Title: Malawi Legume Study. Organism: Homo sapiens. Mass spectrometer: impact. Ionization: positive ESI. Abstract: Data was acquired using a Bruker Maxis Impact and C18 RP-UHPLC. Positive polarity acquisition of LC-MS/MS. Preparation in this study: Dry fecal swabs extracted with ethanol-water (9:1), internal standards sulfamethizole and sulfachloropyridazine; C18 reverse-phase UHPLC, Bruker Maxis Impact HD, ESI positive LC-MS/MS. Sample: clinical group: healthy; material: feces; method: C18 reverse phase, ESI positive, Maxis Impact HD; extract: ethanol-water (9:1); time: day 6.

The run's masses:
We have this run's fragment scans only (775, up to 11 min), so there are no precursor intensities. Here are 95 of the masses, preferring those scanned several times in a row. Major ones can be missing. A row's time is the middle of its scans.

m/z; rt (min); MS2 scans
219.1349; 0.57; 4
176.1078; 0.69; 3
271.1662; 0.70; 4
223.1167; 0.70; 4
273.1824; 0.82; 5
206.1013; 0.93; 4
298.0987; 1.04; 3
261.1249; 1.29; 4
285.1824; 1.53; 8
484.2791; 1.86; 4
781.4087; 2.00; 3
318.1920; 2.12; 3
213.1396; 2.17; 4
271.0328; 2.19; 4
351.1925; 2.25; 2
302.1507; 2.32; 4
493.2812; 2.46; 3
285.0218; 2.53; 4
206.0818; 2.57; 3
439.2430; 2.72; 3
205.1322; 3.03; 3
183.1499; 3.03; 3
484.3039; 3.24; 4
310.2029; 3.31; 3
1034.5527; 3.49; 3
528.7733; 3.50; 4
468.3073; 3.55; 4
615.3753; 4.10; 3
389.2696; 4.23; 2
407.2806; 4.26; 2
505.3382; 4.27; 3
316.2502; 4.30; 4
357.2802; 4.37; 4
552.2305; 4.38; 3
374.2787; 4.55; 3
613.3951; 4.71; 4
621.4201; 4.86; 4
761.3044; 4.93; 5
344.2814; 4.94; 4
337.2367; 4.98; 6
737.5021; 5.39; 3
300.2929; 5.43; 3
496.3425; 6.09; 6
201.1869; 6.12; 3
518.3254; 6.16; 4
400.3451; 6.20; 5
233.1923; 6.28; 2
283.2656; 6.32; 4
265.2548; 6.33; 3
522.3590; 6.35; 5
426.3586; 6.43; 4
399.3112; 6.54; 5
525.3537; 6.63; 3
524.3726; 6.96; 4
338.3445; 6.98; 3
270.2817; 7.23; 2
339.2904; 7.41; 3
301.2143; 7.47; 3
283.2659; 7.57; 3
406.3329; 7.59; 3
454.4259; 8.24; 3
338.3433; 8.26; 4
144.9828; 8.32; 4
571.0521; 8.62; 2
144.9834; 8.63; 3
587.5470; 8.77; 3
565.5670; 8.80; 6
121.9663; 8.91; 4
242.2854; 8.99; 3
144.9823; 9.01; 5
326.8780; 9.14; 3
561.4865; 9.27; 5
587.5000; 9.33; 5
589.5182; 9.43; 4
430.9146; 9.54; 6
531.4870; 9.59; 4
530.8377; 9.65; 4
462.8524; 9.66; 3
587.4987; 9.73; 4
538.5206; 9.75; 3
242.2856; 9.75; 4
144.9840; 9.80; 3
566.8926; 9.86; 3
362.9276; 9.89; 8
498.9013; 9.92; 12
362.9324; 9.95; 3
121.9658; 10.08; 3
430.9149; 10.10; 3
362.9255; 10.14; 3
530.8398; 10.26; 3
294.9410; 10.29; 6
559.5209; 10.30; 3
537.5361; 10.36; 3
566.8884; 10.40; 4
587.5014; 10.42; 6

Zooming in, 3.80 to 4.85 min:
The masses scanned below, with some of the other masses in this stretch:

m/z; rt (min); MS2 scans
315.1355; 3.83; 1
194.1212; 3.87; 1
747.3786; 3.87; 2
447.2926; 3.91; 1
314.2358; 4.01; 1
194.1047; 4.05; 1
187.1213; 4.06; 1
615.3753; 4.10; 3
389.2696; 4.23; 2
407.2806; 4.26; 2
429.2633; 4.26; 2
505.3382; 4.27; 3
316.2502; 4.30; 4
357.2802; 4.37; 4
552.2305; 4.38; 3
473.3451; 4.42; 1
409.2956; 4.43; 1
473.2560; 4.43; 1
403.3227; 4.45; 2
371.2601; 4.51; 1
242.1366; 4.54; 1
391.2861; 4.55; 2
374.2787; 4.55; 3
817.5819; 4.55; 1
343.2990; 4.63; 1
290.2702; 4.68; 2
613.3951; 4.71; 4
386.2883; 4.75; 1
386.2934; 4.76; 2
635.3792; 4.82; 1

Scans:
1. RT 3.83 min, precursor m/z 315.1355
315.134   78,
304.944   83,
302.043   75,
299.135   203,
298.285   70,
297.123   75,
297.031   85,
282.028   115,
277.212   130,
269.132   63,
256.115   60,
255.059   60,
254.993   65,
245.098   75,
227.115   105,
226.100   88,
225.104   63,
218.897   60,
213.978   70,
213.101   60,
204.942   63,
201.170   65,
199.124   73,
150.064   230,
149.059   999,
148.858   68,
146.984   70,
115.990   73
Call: Fragment formulas: 297.123 C17H17N2O3+, 199.124 C13H15N2+, 149.059 C9H9O2+. Best ion formula, uncertain: C17H19N2O4+. Confidence 0.57.

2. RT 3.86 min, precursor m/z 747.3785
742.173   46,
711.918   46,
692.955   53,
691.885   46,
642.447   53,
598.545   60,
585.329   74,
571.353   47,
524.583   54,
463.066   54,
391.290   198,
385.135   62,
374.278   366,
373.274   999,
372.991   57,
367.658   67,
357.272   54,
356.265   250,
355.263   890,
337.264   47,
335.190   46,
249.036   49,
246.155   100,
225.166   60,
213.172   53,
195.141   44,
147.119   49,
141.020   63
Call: Best ion formula, uncertain: C36H59O16+. A better scan would help confirm this. Confidence 0.88.

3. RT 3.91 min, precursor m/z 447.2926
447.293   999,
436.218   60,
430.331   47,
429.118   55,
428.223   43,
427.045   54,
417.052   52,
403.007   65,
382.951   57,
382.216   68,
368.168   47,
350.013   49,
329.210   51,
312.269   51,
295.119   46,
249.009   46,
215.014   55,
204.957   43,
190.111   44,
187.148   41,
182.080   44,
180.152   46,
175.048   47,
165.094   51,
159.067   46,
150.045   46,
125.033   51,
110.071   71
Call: Best ion formula, uncertain: C21H44NaO8+. This ion alone may not settle the call.

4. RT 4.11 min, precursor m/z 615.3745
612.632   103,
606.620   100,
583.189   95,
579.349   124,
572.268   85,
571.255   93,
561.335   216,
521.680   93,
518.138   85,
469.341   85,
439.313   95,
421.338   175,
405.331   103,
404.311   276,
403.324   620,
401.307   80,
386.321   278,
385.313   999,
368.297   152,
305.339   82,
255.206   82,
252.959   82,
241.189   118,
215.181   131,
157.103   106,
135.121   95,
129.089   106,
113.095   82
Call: Fragments: 403.324 C26H43O3+, 385.313 C26H41O2+. Best ion formula, uncertain: C32H55O11+. Confidence 0.89.

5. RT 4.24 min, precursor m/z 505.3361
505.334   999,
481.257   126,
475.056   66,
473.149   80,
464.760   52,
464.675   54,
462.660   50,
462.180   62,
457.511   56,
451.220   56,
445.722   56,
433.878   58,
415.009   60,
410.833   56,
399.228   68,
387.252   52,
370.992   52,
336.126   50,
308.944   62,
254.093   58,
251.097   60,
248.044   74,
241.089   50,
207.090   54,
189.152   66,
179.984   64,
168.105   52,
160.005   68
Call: Best ion formula, uncertain: C24H50NaO9+. This ion alone may not settle the call.

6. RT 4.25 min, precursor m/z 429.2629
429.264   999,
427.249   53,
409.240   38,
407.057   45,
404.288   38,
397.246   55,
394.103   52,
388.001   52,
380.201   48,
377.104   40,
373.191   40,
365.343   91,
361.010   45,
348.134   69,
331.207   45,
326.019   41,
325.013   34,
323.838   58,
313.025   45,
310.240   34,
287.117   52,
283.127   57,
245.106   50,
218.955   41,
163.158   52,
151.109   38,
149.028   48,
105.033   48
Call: Best ion formula, uncertain: C24H38NaO5+. A better scan would help confirm this.

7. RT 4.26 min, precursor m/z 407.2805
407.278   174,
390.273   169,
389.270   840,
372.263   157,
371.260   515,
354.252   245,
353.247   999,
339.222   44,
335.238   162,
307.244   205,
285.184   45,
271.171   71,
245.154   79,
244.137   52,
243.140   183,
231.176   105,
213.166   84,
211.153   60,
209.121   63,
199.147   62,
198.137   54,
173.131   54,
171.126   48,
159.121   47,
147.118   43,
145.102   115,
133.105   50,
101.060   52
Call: Mass differences fit H2O to 389.270, 2 H2O to 371.260, 3 H2O to 353.247. Assigned product ions: 389.270 C24H37O4+, 371.260 C24H35O3+, 353.247 C24H33O2+, 307.244 C23H31+. [M+H]+ of C24H38O5; best candidate, uncertain: 3-alpha-7-beta-12-keto, CC(CCC(=O)O)C1CCC2C3C(O)CC4CC(O)CCC4(C)C3CC(=O)C12C. Confidence 0.56.
Possible structures for C24H38O5 [M+H]+ (probability):
  3-alpha-7-beta-12-keto, CC(CCC(=O)O)C1CCC2C3C(O)CC4CC(O)CCC4(C)C3CC(=O)C12C (0.56)
  3alpha,12beta-Dihydroxy-11-oxo-5beta-cholan-24-oic Acid, CC(CCC(=O)O)C1CCC2C3CCC4CC(O)CCC4(C)C3C(=O)C(O)C12C (0.05)
  CC(CCC(=O)O)C1CC(=O)C2C3CCC4CC(O)CCC4(C)C3CC(O)C12C (0.04)
  other (0.35)

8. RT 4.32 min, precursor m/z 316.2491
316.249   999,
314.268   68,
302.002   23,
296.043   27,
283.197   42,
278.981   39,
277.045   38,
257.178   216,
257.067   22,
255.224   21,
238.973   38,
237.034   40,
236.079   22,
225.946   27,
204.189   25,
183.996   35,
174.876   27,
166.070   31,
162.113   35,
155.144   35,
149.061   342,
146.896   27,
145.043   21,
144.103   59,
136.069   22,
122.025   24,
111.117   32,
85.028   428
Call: Fragments: 155.144 C10H19O+, 144.103 C7H14NO2+, 85.028 C4H5O2+. Ion formula C17H34NO4+; adduct and structure open.

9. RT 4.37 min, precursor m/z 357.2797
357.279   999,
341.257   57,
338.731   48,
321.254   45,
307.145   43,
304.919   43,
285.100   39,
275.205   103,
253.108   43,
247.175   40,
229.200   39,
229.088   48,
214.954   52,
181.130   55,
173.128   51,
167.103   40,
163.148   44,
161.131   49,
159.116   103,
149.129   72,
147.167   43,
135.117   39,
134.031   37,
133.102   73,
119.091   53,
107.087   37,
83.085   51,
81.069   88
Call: Peaks explained: 159.116 C12H15+, 133.102 C10H13+, 81.069 C6H9+. Best ion formula, uncertain: C24H37O2+.

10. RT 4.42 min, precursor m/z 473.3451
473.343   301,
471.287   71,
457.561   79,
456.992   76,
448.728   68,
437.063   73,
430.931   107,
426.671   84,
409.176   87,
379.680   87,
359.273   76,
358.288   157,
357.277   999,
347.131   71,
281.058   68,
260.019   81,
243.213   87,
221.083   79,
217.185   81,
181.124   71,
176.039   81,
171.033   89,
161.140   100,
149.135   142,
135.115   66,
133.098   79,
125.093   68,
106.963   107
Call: Low-mass fragments fit 161.140 C6H17N4O+. No confident formula. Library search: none.

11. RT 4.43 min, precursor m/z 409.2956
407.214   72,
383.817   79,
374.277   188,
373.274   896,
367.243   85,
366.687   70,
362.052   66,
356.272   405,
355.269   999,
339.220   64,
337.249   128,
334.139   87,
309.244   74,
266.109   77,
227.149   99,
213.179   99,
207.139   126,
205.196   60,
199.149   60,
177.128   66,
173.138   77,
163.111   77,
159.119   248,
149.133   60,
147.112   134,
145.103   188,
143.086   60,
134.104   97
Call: Mass differences fit 2 H2O to 373.274. Assigned product ions: 373.274 C24H37O3+, 145.103 C11H13+. Likely formula C24H40O5 ([M+H]+, ion C24H41O5+).

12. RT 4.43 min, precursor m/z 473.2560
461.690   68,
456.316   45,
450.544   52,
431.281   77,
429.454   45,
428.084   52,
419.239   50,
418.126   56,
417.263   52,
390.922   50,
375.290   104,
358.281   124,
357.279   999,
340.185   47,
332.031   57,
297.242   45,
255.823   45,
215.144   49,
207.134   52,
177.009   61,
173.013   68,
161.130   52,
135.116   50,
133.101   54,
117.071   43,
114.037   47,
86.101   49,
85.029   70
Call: Best ion formula, uncertain: C24H41O7S+. A better scan would help confirm this.

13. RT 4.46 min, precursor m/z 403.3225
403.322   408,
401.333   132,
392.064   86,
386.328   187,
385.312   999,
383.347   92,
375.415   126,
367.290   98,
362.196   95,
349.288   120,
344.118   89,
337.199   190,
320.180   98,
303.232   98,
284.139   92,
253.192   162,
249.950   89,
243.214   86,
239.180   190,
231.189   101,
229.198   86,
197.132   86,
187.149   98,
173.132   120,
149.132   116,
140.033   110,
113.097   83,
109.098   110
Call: Mass differences fit H2O to 385.312. Best ion formula, uncertain: C26H43O3+. Confidence 0.83.

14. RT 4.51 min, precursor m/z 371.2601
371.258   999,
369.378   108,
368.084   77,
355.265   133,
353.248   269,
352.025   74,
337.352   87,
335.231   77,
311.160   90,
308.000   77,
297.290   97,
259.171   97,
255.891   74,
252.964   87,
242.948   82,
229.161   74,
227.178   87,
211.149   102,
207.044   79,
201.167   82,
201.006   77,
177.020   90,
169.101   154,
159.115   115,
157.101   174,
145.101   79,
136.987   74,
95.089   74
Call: Mass differences fit H2O to 353.248. Fragment formulas: 353.248 C24H33O2+, 169.101 C13H13+, 157.101 C12H13+. Best ion formula, uncertain: C24H35O3+.

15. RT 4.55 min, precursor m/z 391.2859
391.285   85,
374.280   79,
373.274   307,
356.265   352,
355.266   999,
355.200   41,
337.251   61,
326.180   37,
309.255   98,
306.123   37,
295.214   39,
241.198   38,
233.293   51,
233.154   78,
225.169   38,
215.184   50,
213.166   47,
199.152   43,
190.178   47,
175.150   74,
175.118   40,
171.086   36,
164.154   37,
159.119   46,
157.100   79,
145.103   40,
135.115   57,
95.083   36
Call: Mass differences fit H2O to 373.274, 2 H2O to 355.266. Likely formula C24H38O4 ([M+H]+, ion C24H39O4+). A better scan would help confirm this. Confidence 0.77.

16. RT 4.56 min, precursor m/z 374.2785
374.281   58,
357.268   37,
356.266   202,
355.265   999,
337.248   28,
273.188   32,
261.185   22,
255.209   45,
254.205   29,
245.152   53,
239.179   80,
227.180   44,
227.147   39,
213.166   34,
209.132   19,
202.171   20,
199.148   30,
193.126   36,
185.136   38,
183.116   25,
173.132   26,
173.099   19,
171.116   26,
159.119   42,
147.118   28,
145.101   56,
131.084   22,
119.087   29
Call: Low-mass fragments fit 145.101 C11H13+. Tentative formulas, best first: C22H36N3O2+ 0.26. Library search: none.

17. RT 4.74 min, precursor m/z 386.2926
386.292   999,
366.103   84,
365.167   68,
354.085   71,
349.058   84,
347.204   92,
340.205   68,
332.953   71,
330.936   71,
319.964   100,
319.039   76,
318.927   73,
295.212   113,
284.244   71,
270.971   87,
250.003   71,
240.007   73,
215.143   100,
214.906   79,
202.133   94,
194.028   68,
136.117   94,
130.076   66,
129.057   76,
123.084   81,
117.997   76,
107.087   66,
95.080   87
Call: Best ion formula, uncertain: C21H40NO5+. A better scan would help confirm this.

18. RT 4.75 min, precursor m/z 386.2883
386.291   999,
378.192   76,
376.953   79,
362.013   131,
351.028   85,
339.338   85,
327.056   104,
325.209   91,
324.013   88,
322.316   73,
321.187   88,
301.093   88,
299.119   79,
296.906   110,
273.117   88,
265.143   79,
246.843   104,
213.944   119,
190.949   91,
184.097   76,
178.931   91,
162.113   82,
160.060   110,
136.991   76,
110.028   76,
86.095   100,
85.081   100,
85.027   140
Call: Best ion formula, uncertain: C21H40NO5+. A better scan would help confirm this.

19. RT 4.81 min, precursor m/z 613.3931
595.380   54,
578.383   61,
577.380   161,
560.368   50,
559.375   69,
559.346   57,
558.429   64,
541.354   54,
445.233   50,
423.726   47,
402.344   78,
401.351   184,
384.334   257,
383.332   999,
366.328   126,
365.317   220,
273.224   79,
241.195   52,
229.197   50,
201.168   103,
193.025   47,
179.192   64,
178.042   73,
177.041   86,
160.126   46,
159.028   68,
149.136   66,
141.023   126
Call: Fragment formulas: 383.332 C27H43O+, 159.028 C6H7O5+. Likely formula C33H56O10 ([M+H]+, ion C33H57O10+). Confidence 0.83.
Possible structures for C33H56O10 [M+H]+ (probability):
  cholestane-3,7,12,25-tetrol-3-glucuronide, CC(CCCC(C)(C)O)C1CCC2C3C(O)CC4CC(OC5OC(C(=O)O)C(O)C(O)C5O)CCC4(C)C3CC(O)C12C (0.31)
  other (0.69)

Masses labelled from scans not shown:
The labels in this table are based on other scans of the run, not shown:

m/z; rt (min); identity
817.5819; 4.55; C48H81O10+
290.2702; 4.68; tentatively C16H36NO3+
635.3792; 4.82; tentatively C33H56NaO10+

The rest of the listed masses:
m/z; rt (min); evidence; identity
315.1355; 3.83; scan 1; tentatively C17H19N2O4+
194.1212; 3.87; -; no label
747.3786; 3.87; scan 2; tentatively C36H59O16+
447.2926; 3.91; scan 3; tentatively C21H44NaO8+
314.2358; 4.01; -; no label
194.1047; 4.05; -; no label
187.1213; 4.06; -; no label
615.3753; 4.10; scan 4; tentatively C32H55O11+
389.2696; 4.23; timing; probably [M+H-H2O]+ of the molecule that gives 407.2806 (tentatively 3-alpha-7-beta-12-keto)
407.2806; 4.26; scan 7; tentatively 3-alpha-7-beta-12-keto, C24H38O5 [M+H]+
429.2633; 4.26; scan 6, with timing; probably [M+Na]+ of the molecule that gives 407.2806 (tentatively 3-alpha-7-beta-12-keto)
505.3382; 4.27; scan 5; tentatively C24H50NaO9+
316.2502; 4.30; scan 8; probably C17H34NO4+
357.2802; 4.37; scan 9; tentatively C24H37O2+
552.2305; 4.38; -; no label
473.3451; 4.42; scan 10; no label
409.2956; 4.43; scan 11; probably C24H40O5 [M+H]+
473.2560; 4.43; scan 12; tentatively C24H41O7S+
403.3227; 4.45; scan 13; tentatively C26H43O3+
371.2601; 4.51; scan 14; tentatively C24H35O3+
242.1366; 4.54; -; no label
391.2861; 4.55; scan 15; probably C24H38O4 [M+H]+
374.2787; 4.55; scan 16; no label
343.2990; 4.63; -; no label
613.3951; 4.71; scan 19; probably C33H56O10 [M+H]+
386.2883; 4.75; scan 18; tentatively C21H40NO5+
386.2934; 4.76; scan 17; tentatively C21H40NO5+

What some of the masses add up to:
- At 4.26 min, 3 masses probably come from one molecule, tentatively 3-alpha-7-beta-12-keto (C24H38O5): 407.2806 [M+H]+, 429.2633 [M+Na]+ and 389.2696 [M+H-H2O]+.